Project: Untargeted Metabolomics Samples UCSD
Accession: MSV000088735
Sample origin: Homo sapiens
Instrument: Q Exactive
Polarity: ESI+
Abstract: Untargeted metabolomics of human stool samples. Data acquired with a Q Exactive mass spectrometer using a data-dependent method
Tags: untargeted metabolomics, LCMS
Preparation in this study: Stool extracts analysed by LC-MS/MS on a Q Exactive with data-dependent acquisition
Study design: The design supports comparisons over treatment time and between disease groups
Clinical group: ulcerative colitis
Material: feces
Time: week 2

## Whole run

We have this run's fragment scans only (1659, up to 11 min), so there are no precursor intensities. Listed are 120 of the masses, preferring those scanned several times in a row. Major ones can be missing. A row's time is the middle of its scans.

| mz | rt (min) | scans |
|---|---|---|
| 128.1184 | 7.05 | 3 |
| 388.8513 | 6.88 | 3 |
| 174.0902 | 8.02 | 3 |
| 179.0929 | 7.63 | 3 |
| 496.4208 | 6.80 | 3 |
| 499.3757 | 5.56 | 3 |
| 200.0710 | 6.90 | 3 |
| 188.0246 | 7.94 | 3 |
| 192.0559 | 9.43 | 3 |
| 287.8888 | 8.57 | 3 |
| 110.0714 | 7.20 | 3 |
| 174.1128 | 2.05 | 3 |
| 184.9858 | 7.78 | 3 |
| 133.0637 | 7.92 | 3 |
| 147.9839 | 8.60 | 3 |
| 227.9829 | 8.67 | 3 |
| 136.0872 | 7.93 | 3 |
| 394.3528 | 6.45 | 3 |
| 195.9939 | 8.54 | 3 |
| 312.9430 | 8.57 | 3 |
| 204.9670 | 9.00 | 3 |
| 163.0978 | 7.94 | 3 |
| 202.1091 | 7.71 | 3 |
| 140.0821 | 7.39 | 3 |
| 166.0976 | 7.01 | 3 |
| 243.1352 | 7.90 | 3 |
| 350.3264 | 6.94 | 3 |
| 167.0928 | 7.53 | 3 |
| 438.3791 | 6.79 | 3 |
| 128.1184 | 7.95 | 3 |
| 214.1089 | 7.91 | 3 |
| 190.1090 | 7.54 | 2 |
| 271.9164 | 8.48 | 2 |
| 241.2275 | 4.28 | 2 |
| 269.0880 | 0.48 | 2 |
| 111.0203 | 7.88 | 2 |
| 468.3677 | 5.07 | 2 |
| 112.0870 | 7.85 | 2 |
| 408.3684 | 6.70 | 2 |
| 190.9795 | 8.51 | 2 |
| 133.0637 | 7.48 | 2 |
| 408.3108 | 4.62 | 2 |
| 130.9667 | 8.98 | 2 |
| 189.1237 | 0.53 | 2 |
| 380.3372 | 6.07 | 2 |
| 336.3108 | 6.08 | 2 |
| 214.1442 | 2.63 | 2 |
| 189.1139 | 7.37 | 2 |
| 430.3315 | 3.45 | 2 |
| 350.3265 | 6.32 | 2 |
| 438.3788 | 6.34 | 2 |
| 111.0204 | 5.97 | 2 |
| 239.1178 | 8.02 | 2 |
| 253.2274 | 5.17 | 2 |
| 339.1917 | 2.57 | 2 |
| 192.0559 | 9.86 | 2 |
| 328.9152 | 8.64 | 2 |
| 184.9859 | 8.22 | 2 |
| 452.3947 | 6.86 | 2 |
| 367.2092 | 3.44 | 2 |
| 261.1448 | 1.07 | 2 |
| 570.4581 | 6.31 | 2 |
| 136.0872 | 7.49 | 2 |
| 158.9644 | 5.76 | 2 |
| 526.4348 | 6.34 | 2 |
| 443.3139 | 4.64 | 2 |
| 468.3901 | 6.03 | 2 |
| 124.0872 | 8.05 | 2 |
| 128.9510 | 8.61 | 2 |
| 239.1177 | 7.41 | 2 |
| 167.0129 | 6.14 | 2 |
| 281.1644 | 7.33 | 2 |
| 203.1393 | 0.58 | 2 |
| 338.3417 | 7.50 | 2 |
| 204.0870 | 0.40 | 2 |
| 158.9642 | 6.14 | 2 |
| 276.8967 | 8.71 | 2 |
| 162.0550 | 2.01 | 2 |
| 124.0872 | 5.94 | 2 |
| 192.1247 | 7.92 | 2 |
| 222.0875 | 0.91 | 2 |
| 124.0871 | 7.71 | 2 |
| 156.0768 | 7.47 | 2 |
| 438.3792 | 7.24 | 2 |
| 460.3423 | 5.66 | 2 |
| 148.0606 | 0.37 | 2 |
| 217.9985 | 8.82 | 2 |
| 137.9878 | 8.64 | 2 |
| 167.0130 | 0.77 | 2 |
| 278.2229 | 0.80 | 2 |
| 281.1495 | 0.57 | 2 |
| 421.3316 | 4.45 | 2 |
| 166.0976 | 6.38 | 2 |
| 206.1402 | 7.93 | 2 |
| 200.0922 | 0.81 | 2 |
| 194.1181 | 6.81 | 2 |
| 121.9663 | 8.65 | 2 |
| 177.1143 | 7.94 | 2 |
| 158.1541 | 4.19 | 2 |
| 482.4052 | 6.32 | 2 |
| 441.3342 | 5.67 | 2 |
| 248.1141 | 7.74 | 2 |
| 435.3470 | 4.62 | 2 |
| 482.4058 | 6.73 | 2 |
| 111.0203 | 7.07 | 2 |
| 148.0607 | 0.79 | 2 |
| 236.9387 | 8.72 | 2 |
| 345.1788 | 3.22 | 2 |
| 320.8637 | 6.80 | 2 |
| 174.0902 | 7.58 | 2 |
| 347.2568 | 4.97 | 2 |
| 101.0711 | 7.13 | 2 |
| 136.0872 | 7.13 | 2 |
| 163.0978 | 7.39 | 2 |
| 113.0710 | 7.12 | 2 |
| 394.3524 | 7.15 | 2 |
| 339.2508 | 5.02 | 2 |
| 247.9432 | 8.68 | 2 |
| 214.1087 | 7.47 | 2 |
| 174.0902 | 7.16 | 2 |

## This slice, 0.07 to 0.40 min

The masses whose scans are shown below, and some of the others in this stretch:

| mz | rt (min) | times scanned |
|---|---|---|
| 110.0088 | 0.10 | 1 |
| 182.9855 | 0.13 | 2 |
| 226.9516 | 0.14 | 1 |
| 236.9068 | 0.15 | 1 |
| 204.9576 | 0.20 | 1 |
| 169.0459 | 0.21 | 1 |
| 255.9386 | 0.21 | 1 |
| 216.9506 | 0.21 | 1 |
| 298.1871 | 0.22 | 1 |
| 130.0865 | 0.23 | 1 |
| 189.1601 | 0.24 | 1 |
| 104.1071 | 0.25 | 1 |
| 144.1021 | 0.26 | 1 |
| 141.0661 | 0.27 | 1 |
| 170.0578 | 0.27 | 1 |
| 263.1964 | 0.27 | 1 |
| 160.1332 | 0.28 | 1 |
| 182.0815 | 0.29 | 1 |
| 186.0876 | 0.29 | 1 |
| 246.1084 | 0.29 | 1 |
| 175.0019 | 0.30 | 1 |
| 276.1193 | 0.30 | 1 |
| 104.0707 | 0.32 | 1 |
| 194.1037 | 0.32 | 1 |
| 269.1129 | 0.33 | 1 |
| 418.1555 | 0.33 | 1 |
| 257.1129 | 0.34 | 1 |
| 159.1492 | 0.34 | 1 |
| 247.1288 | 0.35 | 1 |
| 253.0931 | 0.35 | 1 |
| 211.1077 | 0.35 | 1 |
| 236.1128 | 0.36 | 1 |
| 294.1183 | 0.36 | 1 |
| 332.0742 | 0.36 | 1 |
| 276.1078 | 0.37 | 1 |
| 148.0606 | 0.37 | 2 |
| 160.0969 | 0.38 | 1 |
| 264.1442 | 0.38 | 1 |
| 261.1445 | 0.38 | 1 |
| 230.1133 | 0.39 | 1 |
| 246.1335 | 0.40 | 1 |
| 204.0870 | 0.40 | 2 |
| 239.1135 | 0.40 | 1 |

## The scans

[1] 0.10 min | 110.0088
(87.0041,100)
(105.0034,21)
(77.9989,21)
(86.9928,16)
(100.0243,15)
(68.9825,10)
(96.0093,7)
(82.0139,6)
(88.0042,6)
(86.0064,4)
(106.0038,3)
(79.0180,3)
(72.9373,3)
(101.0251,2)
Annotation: Likely magnesium adduct ion: MgC3H4NO2+. (p = 0.94)

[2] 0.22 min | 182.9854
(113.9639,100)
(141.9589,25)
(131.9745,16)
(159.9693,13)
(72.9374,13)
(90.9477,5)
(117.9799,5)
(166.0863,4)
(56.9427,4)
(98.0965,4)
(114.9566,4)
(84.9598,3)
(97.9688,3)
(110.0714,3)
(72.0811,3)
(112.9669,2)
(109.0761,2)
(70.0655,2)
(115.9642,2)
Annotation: Reads as inorganic or metal-containing ion. (p = 0.80)

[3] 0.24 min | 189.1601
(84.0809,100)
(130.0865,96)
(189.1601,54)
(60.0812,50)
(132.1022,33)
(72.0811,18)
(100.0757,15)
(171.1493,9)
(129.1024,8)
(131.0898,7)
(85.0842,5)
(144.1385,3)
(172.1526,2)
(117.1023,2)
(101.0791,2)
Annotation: Neutral losses: C3H9N (trimethylamine) to 130.0865. [M+H]+ of C9H20N2O2. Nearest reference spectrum Nepsilon,nepsilon,nepsilon-trimethyllysine, C[N+](C)(C)CCCCC(N)C(=O)[O-]; the fit is partial, so an isomer is as likely. Belongs to Carboxylic acids and derivatives.

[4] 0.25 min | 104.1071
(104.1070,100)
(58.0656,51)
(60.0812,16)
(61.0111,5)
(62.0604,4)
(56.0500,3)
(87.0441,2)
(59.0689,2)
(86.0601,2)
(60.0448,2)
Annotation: Fragment formulas: 62.0604 C2H8NO+, 60.0812 C3H10N+, 58.0656 C3H8N+, 56.0500 C3H6N+. The ion is C5H14NO+. (p = 1.00) Class: Organonitrogen compounds.

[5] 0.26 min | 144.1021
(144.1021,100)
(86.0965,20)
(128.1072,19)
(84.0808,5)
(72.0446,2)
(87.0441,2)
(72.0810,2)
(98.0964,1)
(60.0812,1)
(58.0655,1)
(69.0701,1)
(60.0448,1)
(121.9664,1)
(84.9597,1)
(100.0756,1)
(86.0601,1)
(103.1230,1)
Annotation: Assigned ions: 86.0965 C5H12N+, 84.0808 C5H10N+, 72.0446 C3H6NO+. The ion is C7H14NO2+. (p = 1.00)

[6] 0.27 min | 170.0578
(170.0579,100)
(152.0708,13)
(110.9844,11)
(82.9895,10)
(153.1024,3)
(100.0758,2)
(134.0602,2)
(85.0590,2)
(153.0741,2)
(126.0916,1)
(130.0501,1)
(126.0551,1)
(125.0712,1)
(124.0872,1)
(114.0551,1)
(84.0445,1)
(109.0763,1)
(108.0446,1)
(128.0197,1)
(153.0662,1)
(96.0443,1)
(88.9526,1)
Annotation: The ion is C6H13KNO2+. This ion alone may not settle the call. (p = 0.98)

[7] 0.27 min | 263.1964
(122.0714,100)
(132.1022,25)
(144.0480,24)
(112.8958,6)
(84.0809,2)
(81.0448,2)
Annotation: Ion formula probably C12H27N2O4+.

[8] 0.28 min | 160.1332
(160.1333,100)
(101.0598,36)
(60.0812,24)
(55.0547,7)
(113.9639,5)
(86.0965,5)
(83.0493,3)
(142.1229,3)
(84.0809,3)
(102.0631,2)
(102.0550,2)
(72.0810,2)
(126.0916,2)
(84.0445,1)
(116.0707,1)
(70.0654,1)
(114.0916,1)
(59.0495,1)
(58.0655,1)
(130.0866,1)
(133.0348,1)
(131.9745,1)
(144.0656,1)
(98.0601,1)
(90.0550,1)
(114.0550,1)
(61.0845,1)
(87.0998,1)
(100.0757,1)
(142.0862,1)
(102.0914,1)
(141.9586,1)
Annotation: Assigned product ions: 142.1229 C8H16NO+, 101.0598 C5H9O2+, 86.0965 C5H12N+, 83.0493 C5H7O+, 60.0812 C3H10N+, 55.0547 C4H7+. The ion is C8H18NO2+. (p = 1.00)

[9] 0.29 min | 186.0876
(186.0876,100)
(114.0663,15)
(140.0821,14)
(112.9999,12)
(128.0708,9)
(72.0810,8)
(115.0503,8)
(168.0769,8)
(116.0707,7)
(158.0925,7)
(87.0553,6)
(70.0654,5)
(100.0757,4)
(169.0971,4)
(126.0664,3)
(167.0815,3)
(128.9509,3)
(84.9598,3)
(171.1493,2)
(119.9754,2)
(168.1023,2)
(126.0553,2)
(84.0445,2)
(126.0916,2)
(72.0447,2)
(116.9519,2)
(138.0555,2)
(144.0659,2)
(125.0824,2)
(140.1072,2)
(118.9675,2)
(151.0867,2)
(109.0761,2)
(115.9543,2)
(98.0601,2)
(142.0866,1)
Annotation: Fragment formulas: 140.0821 C6H10N3O+, 128.0708 C6H10NO2+, 114.0663 C4H8N3O+. Ion formula probably C7H12N3O3+. (p = 0.56)

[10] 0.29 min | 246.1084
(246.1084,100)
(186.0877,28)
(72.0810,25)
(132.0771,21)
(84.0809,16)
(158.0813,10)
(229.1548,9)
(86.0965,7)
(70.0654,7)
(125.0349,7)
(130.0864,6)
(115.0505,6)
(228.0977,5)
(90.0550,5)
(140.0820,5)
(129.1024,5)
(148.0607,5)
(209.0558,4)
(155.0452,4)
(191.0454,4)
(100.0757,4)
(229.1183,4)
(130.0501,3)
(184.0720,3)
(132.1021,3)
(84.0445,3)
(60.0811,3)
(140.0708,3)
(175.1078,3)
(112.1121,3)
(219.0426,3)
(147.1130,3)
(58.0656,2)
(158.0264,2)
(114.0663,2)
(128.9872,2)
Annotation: Assigned product ions: 186.0877 C7H12N3O3+, 132.0771 C4H10N3O2+, 84.0809 C5H10N+, 72.0810 C4H10N+. The ion is C9H16N3O5+. (p = 0.97)

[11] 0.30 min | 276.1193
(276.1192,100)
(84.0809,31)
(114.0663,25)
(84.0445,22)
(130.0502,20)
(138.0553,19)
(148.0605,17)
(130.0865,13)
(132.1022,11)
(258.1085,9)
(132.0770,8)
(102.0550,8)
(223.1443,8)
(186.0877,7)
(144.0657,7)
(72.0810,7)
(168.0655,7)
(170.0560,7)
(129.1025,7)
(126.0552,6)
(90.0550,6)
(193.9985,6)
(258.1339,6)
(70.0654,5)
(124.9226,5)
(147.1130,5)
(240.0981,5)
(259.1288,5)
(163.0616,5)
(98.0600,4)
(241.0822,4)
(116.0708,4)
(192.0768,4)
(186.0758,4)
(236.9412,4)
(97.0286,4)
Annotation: Fragments: 114.0663 C4H8N3O+, 84.0809 C5H10N+. Ion formula probably C10H18N3O6+. (p = 0.81) Class: Carboxylic acids and derivatives.

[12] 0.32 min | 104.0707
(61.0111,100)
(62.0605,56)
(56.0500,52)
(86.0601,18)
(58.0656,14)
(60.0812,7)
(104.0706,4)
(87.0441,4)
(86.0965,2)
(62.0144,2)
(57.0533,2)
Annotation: Assigned ions: 62.0605 C2H8NO+, 56.0500 C3H6N+. The ion is C4H10NO2+. (p = 1.00)

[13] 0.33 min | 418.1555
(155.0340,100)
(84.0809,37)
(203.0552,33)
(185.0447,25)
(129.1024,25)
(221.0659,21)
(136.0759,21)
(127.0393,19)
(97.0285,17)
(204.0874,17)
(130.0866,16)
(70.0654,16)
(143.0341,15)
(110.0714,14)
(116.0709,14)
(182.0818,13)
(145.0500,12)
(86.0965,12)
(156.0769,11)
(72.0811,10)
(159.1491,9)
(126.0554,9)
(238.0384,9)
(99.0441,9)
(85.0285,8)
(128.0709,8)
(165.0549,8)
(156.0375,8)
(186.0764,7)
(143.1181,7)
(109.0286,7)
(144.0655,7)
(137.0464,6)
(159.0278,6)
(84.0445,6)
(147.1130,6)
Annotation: Fragments: 203.0552 C8H11O6+, 185.0447 C8H9O5+, 155.0340 C7H7O4+. The ion is C14H28NO13+. (p = 0.99)

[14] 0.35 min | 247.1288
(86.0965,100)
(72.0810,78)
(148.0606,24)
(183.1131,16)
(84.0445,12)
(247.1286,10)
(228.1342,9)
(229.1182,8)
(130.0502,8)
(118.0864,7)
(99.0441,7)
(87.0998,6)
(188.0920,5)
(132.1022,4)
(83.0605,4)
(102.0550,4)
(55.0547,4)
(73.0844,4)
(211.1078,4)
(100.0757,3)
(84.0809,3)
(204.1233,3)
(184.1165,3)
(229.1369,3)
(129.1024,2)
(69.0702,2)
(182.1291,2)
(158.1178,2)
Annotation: Fragment formulas: 148.0606 C5H10NO4+, 86.0965 C5H12N+, 72.0810 C4H10N+. C10H19N2O5+; most likely C10H18N2O5 as [M+H]+. No structure assigned. (p = 0.97). Class: Carboxylic acids and derivatives.
Candidates for C10H18N2O5 [M+H]+, with the chance of each: H-glu-val-oh, CC(C)C(NC(=O)C(N)CCC(=O)O)C(=O)O: 0.49 | gamma-glutamylvaline, CC(C)C(NC(=O)CCC(N)C(=O)O)C(=O)O: 0.09 | none of these: 0.42

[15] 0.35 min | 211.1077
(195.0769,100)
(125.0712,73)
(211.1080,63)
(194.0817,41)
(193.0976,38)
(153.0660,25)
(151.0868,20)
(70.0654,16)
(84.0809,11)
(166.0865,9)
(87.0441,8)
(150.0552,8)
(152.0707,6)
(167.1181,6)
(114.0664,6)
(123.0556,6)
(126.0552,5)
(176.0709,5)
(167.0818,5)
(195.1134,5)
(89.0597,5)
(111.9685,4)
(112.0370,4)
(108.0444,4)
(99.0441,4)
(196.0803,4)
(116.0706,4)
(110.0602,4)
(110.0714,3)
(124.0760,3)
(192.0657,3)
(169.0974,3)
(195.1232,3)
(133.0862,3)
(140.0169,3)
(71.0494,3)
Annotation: The ion is C10H15N2O3+. This ion alone may not settle the call. (p = 0.97)

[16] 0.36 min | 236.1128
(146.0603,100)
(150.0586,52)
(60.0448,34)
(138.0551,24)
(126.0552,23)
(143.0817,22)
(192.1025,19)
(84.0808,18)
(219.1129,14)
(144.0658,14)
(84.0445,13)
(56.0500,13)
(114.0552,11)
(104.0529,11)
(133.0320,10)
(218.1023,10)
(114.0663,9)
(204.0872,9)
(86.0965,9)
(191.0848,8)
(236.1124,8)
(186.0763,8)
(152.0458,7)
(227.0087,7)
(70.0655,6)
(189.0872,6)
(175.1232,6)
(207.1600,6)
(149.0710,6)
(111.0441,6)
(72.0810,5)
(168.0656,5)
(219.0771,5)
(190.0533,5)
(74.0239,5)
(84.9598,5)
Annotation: Assigned ions: 146.0603 C9H8NO+, 138.0551 C7H8NO2+, 126.0552 C6H8NO2+, 60.0448 C2H6NO+. C9H18NO6+; most likely C9H17NO6 as [M+H]+. No structure assigned. (p = 0.94). Class: Organooxygen compounds.
Candidates for C9H17NO6 [M+H]+, with the chance of each: COC1C(O)C(CO)OC(O)C1NC(C)=O: 0.10 | Methyl 2-acetamido-2-deoxy-glucopyranoside, COC1OC(CO)C(O)C(O)C1NC(C)=O: 0.09 | none of these: 0.81

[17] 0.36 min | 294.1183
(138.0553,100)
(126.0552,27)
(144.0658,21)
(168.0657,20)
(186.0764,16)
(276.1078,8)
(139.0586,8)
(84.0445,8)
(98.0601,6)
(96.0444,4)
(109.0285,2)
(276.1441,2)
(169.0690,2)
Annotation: Assigned ions: 138.0553 C7H8NO2+, 126.0552 C6H8NO2+. N-Acetylmuramic Acid, C11H19NO8, [M+H]+, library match (level 2). SMILES C(O)C1OC(O)C(NC(C)=O)C(OC(C)C(=O)O)C1O. Compound class: Organic oxygen compounds > Organooxygen compounds.

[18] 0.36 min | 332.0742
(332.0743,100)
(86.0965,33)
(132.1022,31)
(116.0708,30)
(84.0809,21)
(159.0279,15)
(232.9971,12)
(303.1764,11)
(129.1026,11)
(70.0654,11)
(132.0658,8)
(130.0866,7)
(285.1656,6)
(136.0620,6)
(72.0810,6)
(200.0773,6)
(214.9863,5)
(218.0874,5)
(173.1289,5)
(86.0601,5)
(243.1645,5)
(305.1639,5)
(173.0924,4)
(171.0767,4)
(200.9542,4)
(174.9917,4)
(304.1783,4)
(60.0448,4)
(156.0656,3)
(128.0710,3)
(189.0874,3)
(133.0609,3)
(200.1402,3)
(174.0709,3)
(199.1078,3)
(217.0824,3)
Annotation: Comes out with scan 17, and together they fit one molecule, C11H19NO8, as [M+H]+ there and [M+K]+ here. [M+K]+ of C11H19NO8; best candidate, uncertain: N-Acetylmuramic Acid, CC(=O)NC1C(O)OC(CO)C(O)C1OC(C)C(=O)O. (p = 0.53) Class: Organooxygen compounds. This ion alone may not settle the call.

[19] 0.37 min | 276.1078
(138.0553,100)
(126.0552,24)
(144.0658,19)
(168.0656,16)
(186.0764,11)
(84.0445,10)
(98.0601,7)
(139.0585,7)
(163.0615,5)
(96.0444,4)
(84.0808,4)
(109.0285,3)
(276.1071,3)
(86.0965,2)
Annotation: Comes out with scan 17, and together they fit one molecule, C11H19NO8, as [M+H]+ there and [M+H-H2O]+ here. The ion is then C11H18NO7+.

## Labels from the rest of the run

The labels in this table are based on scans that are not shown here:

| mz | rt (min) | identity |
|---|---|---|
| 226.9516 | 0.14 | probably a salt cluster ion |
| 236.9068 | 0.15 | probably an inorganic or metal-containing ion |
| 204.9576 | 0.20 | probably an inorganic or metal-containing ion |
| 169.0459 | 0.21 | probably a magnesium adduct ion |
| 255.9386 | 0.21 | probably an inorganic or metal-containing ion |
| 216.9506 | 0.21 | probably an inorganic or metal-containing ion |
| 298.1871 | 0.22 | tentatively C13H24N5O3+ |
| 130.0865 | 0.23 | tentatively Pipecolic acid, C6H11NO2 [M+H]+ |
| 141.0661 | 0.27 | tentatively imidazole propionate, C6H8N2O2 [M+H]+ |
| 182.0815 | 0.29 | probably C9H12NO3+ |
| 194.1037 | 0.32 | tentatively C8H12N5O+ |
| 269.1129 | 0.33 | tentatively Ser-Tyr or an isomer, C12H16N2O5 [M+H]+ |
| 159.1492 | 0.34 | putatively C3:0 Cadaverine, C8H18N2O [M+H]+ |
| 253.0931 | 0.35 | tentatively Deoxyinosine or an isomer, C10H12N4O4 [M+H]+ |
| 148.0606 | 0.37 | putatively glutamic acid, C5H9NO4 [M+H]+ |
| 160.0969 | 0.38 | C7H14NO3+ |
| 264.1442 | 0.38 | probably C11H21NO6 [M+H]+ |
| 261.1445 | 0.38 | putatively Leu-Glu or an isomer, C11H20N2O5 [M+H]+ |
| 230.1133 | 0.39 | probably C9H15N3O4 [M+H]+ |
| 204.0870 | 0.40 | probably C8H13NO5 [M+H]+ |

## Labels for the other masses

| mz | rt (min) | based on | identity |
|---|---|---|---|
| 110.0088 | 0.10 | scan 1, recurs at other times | probably a magnesium adduct ion (perhaps background, or a peak's tail) |
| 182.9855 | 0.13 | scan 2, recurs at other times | probably an inorganic or metal-containing ion (perhaps background, or a peak's tail) |
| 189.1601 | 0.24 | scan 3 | tentatively Nepsilon,nepsilon,nepsilon-trimethyllysine or an isomer, C9H20N2O2 [M+H]+ |
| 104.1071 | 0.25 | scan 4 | C5H14NO+ |
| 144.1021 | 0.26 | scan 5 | C7H14NO2+ |
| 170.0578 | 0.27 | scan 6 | probably C6H13KNO2+ |
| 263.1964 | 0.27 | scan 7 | tentatively C12H27N2O4+ |
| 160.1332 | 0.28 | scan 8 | C8H18NO2+ |
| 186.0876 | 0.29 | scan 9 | tentatively C7H12N3O3+ |
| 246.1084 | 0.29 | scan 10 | C9H16N3O5+ |
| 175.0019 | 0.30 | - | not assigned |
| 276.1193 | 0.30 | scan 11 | tentatively C10H18N3O6+ |
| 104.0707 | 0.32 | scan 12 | C4H10NO2+ |
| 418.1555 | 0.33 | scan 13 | C14H28NO13+ |
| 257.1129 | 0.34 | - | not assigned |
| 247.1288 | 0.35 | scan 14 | probably C10H18N2O5 [M+H]+ |
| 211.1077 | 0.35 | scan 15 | probably C10H15N2O3+ |
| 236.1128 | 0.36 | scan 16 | probably C9H17NO6 [M+H]+ |
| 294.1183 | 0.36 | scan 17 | putatively N-Acetylmuramic Acid, C11H19NO8 [M+H]+ |
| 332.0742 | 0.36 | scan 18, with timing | probably [M+K]+ of the molecule that gives 294.1183 (putatively N-Acetylmuramic Acid) |
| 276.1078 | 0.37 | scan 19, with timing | probably [M+H-H2O]+ of the molecule that gives 294.1183 (putatively N-Acetylmuramic Acid) |
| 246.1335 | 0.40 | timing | probably [M+H-H2O]+ of the molecule that gives 264.1442 (C11H21NO6) |
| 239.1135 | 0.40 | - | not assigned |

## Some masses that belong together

- At 0.36 min, 3 masses probably come from one molecule, putatively N-Acetylmuramic Acid (C11H19NO8): 294.1183 [M+H]+, 332.0742 [M+K]+ and 276.1078 [M+H-H2O]+.
- At 0.38 min, 2 masses probably come from one molecule, C11H21NO6: 264.1442 [M+H]+ and 246.1335 [M+H-H2O]+.